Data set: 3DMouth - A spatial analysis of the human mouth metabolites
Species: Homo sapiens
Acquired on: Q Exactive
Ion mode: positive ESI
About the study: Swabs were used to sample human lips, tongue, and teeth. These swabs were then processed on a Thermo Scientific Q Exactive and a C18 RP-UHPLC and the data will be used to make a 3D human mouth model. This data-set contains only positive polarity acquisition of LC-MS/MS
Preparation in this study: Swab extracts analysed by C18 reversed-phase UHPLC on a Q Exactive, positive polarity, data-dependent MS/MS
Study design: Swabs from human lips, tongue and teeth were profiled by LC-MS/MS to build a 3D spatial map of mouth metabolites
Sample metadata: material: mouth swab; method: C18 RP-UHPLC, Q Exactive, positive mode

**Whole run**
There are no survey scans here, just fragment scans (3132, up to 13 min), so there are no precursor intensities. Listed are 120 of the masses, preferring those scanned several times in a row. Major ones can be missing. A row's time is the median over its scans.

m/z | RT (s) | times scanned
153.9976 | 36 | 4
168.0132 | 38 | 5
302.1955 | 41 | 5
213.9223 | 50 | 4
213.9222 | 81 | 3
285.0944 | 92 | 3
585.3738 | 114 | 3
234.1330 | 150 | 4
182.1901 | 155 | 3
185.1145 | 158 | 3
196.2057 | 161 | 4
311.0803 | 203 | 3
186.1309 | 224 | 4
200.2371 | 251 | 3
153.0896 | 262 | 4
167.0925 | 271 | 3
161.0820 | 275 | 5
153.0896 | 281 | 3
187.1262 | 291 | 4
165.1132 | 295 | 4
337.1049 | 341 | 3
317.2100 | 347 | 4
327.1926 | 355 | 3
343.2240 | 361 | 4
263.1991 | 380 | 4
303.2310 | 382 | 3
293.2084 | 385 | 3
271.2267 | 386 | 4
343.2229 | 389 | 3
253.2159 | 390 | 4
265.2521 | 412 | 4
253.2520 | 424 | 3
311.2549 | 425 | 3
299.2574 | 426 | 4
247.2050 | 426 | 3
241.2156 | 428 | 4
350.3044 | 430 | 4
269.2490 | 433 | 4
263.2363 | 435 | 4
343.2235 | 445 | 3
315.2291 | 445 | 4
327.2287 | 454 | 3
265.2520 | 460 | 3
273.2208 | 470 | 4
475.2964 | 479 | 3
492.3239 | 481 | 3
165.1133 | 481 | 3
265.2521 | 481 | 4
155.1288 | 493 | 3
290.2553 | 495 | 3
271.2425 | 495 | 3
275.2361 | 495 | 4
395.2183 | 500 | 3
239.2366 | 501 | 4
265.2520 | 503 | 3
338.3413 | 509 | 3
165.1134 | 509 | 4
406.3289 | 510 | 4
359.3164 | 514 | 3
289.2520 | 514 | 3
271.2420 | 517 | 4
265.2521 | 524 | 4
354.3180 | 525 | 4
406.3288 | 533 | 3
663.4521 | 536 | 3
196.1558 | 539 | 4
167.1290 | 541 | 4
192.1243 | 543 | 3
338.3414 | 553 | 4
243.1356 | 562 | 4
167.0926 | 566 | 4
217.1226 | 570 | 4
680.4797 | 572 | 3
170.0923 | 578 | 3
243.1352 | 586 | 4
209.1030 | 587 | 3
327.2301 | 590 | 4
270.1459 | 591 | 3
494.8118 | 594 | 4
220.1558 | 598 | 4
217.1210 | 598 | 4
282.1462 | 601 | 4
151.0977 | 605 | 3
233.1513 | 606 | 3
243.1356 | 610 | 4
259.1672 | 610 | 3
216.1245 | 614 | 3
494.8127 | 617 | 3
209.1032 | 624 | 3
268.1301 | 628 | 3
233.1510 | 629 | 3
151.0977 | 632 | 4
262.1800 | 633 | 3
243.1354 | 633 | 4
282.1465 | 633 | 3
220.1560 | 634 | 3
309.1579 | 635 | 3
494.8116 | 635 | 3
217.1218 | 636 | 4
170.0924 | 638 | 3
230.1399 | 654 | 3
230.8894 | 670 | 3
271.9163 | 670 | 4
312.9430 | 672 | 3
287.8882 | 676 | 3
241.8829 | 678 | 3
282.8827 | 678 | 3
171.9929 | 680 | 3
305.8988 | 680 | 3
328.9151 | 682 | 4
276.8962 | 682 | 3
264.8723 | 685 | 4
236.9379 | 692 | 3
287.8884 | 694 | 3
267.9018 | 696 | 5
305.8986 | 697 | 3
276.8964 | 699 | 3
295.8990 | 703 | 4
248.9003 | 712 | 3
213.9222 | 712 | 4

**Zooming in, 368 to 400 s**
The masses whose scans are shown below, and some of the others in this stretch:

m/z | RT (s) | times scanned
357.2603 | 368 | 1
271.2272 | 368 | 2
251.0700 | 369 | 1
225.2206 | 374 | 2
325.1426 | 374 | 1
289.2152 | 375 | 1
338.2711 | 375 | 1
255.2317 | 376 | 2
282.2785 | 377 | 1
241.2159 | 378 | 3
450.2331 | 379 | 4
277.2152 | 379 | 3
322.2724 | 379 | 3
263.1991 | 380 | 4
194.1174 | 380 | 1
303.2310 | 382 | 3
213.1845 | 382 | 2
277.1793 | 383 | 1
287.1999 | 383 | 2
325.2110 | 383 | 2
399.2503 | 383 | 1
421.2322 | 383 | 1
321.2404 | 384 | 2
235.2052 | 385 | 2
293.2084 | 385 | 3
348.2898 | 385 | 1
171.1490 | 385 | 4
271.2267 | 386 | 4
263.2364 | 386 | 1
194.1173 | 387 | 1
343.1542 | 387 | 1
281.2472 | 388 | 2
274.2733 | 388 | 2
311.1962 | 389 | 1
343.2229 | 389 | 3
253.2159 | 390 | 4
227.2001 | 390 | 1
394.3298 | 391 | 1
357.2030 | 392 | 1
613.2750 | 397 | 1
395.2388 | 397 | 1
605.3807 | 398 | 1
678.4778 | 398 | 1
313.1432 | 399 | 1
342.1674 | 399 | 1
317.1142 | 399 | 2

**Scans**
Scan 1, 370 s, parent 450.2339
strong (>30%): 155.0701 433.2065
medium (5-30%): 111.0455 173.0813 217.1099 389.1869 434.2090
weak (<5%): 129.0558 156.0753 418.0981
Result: [2M+NH4]+ of C10H16O5; best candidate, uncertain: Lactone G (AA-DEG), O=C1CCCCC(=O)OCCOCCO1. Another ion of the same compound would help confirm this. Estimated probability 0.57.
Annotated peaks:
  111.0455 C6H7O2+
  155.0701 C8H11O3+
  173.0813 C8H13O4+
  217.1099 C13H15NO2+•

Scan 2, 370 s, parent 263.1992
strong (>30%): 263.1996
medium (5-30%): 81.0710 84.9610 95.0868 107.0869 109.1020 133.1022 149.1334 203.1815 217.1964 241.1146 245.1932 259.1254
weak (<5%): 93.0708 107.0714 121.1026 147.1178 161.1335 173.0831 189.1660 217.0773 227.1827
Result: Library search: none. No formula scored well. Small ions: 109.1020 C8H13+, 107.0714 C4H11O3+, 81.0710 C6H9+.

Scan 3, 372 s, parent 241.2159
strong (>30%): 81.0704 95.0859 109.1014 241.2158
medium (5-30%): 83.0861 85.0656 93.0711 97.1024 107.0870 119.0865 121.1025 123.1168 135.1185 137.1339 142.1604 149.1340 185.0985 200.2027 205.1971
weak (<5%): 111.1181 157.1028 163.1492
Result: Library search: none. Tentative formulas, best first: C15H29O2+, score 0.65. Assuming C15H29O2+: assigned product ions: 163.1492 C12H19+, 137.1339 C10H17+, 123.1168 C9H15+, 121.1025 C9H13+, 119.0865 C9H11+, 111.1181 C8H15+, 109.1014 C8H13+, 107.0870 C8H11+, 97.1024 C7H13+, 95.0859 C7H11+, 93.0711 C7H9+, 85.0656 C5H9O+, 83.0861 C6H11+, 81.0704 C6H9+. Neutral losses: 2 H2O to 205.1971.

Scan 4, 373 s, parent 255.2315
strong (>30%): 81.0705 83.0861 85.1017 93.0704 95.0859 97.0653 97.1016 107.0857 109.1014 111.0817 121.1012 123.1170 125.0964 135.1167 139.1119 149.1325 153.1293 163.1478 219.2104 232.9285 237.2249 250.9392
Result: Ion formula C16H31O2+; adduct and structure open. Estimated probability 1.00. Class: Fatty Acyls.
Annotated peaks:
  81.0705 C6H9+
  83.0861 C6H11+
  85.1017 C6H13+
  93.0704 C7H9+
  95.0859 C7H11+
  97.0653 C6H9O+
  97.1016 C7H13+
  107.0857 C8H11+
  109.1014 C8H13+
  111.0817 C7H11O+
  121.1012 C9H13+
  123.1170 C9H15+
  125.0964 C8H13O+
  135.1167 C10H15+
  139.1119 C9H15O+

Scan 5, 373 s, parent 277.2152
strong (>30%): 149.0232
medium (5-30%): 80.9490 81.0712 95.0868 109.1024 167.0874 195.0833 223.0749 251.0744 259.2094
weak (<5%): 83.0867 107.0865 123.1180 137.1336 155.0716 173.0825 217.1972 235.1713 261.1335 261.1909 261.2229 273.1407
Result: Tentative composition C18H29O2+. A better scan would help confirm this. Much of the strong signal is not assigned to this ion.

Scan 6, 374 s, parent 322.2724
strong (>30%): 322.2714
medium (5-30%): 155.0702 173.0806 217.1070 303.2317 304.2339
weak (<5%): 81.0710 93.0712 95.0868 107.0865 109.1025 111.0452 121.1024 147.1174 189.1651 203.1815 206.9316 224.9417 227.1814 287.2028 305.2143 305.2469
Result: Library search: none. No formula scored well. Small ions: 121.1024 C9H13+, 111.0452 C6H7O2+, 109.1025 C8H13+, 107.0865 C8H11+, 81.0710 C6H9+.

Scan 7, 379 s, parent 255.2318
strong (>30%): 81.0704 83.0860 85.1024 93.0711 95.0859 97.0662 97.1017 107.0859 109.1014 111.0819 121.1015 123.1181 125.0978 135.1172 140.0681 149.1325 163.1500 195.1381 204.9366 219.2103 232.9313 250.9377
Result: Ion formula C16H31O2+; adduct and structure open. Estimated probability 1.00.
Annotated peaks:
  81.0704 C6H9+
  83.0860 C6H11+
  85.1024 C6H13+
  93.0711 C7H9+
  95.0859 C7H11+
  97.0662 C6H9O+
  97.1017 C7H13+
  107.0859 C8H11+
  109.1014 C8H13+
  111.0819 C7H11O+
  121.1015 C9H13+
  123.1181 C9H15+
  135.1172 C10H15+

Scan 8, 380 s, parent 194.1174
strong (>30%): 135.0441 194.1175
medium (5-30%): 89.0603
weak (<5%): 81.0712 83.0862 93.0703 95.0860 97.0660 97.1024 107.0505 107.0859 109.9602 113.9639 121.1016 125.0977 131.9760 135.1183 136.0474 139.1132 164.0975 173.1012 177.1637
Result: Ion formula C11H16NO2+; adduct and structure open. Estimated probability 1.00.
Annotated peaks:
  81.0712 C6H9+
  83.0862 C6H11+
  93.0703 C7H9+
  95.0860 C7H11+ (C4H5NO2 lost)
  97.0660 C6H9O+ (C5H7NO lost)
  97.1024 C7H13+ (C4H3NO2 lost)
  107.0505 C7H7O+ (C4H9NO lost)
  107.0859 C8H11+ (C3H5NO2 lost)
  121.1016 C9H13+ (C2H3NO2 lost)
  125.0977 C8H13O+ (C3H3NO lost)
  135.0441 C8H7O2+ (C3H9N lost)
  135.1183 C10H15+ (CHNO2 lost)
  139.1132 C9H15O+ (C2HNO lost)
  194.1175 C11H16NO2+ (precursor)
Possible structures for C11H16NO2 [M]+ (probability):
  9% (4-carboxyphenyl)methyl-trimethylazanium, C[N+](C)(C)Cc1ccc(C(=O)O)cc1
  5% C[N+](C)(C)CC(=O)c1ccc(O)cc1 (in silico)
  86% not listed

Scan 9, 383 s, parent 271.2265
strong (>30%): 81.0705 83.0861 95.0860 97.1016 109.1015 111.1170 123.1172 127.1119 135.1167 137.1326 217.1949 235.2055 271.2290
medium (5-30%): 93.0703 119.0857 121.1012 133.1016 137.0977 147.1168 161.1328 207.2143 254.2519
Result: Likely formula C16H30O3 ([M+H]+, ion C16H31O3+). Estimated probability 0.91.
Annotated peaks:
  81.0705 C6H9+
  83.0861 C6H11+
  93.0703 C7H9+
  95.0860 C7H11+
  97.1016 C7H13+
  109.1015 C8H13+
  111.1170 C8H15+
  119.0857 C9H11+
  121.1012 C9H13+
  123.1172 C9H15+
  127.1119 C8H15O+
  133.1016 C10H13+
  135.1167 C10H15+
  137.1326 C10H17+
  147.1168 C11H15+
  271.2290 C16H31O3+ (precursor)

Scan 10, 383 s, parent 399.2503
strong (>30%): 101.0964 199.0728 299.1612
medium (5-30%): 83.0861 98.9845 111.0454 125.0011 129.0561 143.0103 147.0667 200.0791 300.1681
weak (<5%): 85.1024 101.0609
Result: Ion formula C18H40O7P+; adduct and structure open. A better scan would help confirm this.

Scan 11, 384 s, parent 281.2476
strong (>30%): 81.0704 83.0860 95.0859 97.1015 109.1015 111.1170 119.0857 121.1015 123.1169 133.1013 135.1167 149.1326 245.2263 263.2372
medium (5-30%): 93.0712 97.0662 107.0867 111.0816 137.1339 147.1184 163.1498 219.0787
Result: Ion formula C18H33O2+; adduct and structure open. Estimated probability 1.00. Class: Fatty Acyls.
Annotated peaks:
  81.0704 C6H9+
  83.0860 C6H11+
  93.0712 C7H9+
  95.0859 C7H11+
  97.0662 C6H9O+
  97.1015 C7H13+
  107.0867 C8H11+
  109.1015 C8H13+
  111.0816 C7H11O+
  111.1170 C8H15+
  119.0857 C9H11+
  121.1015 C9H13+
  123.1169 C9H15+
  133.1013 C10H13+
  135.1167 C10H15+
  137.1339 C10H17+
  147.1184 C11H15+
  149.1326 C11H17+
  163.1498 C12H19+
  245.2263 C18H29+ (2 H2O lost)
  263.2372 C18H31O+ (H2O lost)

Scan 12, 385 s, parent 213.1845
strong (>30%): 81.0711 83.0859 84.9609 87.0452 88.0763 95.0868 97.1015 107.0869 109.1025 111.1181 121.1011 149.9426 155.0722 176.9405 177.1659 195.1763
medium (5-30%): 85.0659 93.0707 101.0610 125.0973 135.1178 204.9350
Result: Ion formula C13H25O2+; adduct and structure open. Estimated probability 0.95.
Annotated peaks:
  81.0711 C6H9+
  83.0859 C6H11+
  85.0659 C5H9O+
  87.0452 C4H7O2+
  93.0707 C7H9+
  95.0868 C7H11+
  97.1015 C7H13+
  101.0610 C5H9O2+
  107.0869 C8H11+
  109.1025 C8H13+
  111.1181 C8H15+
  125.0973 C8H13O+ (C5H12O lost)
  135.1178 C10H15+

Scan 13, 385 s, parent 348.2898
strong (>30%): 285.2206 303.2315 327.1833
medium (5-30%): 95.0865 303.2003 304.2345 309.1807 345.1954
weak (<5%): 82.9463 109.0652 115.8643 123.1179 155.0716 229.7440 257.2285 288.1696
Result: Tentative composition C22H38NO2+.

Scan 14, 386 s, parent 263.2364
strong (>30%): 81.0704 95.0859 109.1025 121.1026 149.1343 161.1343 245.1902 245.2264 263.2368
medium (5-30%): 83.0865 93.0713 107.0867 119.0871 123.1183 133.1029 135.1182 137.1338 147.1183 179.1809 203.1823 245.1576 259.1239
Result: Ion formula C18H31O+; adduct and structure open. A better scan would help confirm this. Estimated probability 0.98.
Annotated peaks:
  81.0704 C6H9+
  83.0865 C6H11+
  95.0859 C7H11+
  107.0867 C8H11+
  109.1025 C8H13+
  121.1026 C9H13+
  123.1183 C9H15+
  135.1182 C10H15+
  137.1338 C10H17+
  147.1183 C11H15+
  179.1809 C13H23+ (C5H8O lost)
  245.2264 C18H29+ (H2O lost)
  263.2368 C18H31O+ (precursor)

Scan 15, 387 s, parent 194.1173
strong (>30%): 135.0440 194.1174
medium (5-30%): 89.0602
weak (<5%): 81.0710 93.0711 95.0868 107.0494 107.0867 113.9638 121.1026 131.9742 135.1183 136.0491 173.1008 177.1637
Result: Ion formula C11H16NO2+; adduct and structure open. Estimated probability 1.00.
Annotated peaks:
  95.0868 C7H11+ (C4H5NO2 lost)
  107.0494 C7H7O+ (C4H9NO lost)
  135.0440 C8H7O2+ (C3H9N lost)
  194.1174 C11H16NO2+ (precursor)
Possible structures for C11H16NO2 [M]+ (probability):
  9% (4-carboxyphenyl)methyl-trimethylazanium, C[N+](C)(C)Cc1ccc(C(=O)O)cc1
  5% C[N+](C)(C)CC(=O)c1ccc(O)cc1 (in silico)
  86% not listed

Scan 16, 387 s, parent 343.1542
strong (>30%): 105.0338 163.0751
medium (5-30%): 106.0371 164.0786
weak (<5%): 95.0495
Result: Tentative composition C20H23O5+. Another ion of the same compound would help confirm this. Estimated probability 0.57.
Annotated peaks:
  105.0338 C7H5O+
  163.0751 C10H11O2+

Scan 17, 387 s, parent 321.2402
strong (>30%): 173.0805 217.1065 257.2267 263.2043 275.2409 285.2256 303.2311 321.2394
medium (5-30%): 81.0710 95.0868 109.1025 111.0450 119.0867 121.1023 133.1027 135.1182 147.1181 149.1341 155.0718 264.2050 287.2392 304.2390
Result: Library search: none. No formula scored well. Neutral losses: H2O to 303.2311, CH2O2 + H2O to 257.2267. Small ions: 121.1023 C9H13+, 119.0867 C9H11+, 111.0450 C6H7O2+, 95.0868 C7H11+, 81.0710 C6H9+.

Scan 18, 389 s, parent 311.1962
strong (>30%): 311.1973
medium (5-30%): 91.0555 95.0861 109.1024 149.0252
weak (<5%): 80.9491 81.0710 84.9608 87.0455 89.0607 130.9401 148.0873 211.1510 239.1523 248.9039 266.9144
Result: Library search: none. No formula scored well. Small ions: 148.0873 C8H10N3+, 109.1024 C8H13+, 95.0861 C7H11+, 91.0555 C7H7+, 89.0607 C4H9O2+, 81.0710 C6H9+.

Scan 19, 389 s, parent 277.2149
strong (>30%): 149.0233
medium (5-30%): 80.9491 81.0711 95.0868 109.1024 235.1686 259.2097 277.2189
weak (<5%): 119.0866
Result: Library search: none. No formula scored well. Neutral losses: C3H6 to 235.1686. Small ions: 109.1024 C8H13+, 95.0868 C7H11+, 81.0711 C6H9+.

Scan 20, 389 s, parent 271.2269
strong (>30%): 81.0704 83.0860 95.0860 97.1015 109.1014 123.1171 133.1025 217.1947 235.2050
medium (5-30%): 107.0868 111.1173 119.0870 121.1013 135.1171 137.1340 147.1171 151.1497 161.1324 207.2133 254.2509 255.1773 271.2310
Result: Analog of 8-hydroxy-8-(3-octyloxiran-2-yl)octanoic acid (CCCCCCCCC1OC1C(O)CCCCCCC(=O)O); mass difference -44.0262, -C2H4O. Likely C16H30O3, observed as [M+H]+. The link is tentative.
Annotated peaks:
  81.0704 C6H9+
  83.0860 C6H11+
  95.0860 C7H11+
  97.1015 C7H13+
  107.0868 C8H11+
  109.1014 C8H13+
  111.1173 C8H15+
  119.0870 C9H11+
  121.1013 C9H13+
  123.1171 C9H15+
  135.1171 C10H15+
  137.1340 C10H17+
  147.1171 C11H15+
  271.2310 C16H31O3+ (precursor)

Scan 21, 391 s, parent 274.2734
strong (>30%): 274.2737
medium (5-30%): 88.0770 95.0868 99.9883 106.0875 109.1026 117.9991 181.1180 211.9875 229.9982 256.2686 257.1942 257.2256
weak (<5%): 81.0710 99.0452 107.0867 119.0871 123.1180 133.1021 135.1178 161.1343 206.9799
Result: Tentative composition C16H36NO2+.

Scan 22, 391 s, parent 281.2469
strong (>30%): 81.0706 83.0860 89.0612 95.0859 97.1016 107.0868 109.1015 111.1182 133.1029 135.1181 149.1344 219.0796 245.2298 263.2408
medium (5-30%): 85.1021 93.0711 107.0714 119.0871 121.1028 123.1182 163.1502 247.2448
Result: Ion formula C18H33O2+; adduct and structure open. Estimated probability 1.00. Class: Fatty Acyls.
Annotated peaks:
  81.0706 C6H9+
  83.0860 C6H11+
  85.1021 C6H13+
  93.0711 C7H9+
  95.0859 C7H11+
  97.1016 C7H13+
  107.0868 C8H11+
  109.1015 C8H13+
  111.1182 C8H15+
  123.1182 C9H15+
  135.1181 C10H15+

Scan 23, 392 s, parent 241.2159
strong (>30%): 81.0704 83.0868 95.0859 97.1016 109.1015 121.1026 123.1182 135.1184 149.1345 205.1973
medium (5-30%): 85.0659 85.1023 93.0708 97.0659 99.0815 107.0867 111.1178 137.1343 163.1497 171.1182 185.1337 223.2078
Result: Likely formula C15H28O2 ([M+H]+, ion C15H29O2+). Estimated probability 0.87.
Annotated peaks:
  81.0704 C6H9+
  83.0868 C6H11+
  85.0659 C5H9O+
  85.1023 C6H13+
  93.0708 C7H9+
  95.0859 C7H11+
  97.0659 C6H9O+
  97.1016 C7H13+
  99.0815 C6H11O+
  107.0867 C8H11+
  109.1015 C8H13+
  111.1178 C8H15+
  121.1026 C9H13+
  123.1182 C9H15+
  163.1497 C12H19+
  223.2078 C15H27O+ (H2O lost)

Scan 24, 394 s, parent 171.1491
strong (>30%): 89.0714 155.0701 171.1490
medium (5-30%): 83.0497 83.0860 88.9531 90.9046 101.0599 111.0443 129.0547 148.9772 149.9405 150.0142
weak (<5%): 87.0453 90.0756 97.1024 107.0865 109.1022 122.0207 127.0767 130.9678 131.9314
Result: Likely formula C9H18N2O ([M+H]+, ion C9H19N2O+).

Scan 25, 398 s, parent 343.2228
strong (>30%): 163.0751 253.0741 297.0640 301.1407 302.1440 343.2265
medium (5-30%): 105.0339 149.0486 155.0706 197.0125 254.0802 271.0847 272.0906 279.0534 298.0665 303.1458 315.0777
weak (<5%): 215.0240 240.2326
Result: Tentative composition C20H32NaO3+. A better scan would help confirm this. Much of the strong signal is not assigned to this ion.

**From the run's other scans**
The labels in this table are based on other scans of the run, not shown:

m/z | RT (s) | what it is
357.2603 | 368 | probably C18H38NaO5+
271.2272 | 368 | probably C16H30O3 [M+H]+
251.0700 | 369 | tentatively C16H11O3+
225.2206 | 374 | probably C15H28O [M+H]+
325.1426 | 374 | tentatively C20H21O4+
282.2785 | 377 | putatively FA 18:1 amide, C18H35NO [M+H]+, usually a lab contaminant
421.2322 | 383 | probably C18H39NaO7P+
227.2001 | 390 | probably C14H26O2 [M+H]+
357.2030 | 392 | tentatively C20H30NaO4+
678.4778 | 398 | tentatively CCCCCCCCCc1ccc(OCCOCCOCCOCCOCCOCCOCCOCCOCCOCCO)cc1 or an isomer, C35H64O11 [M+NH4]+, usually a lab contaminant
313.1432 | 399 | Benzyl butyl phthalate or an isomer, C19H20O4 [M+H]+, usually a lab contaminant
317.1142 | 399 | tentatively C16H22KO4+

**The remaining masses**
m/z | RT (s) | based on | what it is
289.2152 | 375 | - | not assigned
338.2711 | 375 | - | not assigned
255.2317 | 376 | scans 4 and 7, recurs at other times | C16H31O2+ (perhaps background, or a peak's tail)
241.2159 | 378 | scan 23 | probably C15H28O2 [M+H]+
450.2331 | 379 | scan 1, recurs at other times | tentatively Lactone G (AA-DEG), C10H16O5 [2M+NH4]+, usually a lab contaminant (perhaps background, or a peak's tail)
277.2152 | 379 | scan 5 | tentatively C18H29O2+ (the spectrum may be mixed)
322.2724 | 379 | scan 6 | not assigned
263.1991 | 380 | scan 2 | not assigned
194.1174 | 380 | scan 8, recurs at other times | C11H16NO2+ (perhaps background, or a peak's tail)
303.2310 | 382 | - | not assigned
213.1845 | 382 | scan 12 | C13H25O2+
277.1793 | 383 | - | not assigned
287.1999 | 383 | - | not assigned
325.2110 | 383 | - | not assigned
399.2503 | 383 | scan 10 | probably C18H40O7P+
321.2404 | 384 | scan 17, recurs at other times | not assigned (perhaps background, or a peak's tail)
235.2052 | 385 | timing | probably [M+H-2H2O]+ of the molecule that gives 271.2267 (C16H30O3)
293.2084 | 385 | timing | probably [M+Na]+ of the molecule that gives 271.2267 (C16H30O3)
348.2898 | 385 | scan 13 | tentatively C22H38NO2+
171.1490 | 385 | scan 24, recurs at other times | probably C9H18N2O [M+H]+ (perhaps background, or a peak's tail)
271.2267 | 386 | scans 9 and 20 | probably C16H30O3 [M+H]+
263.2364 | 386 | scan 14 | probably C18H31O+
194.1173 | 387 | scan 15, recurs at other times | C11H16NO2+ (perhaps background, or a peak's tail)
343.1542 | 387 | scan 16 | tentatively C20H23O5+
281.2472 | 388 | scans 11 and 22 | C18H33O2+
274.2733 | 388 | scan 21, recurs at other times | tentatively C16H36NO2+ (perhaps background, or a peak's tail)
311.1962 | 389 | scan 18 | not assigned
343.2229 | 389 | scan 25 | tentatively C20H32NaO3+ (the spectrum may be mixed)
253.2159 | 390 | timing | probably [M+H-H2O]+ of the molecule that gives 271.2267 (C16H30O3)
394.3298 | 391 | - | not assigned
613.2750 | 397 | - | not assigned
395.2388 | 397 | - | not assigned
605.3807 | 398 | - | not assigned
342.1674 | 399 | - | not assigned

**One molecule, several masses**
- At 386 s, 4 masses probably come from one molecule, C16H30O3: 271.2267 [M+H]+, 293.2084 [M+Na]+, 253.2159 [M+H-H2O]+ and 235.2052 [M+H-2H2O]+.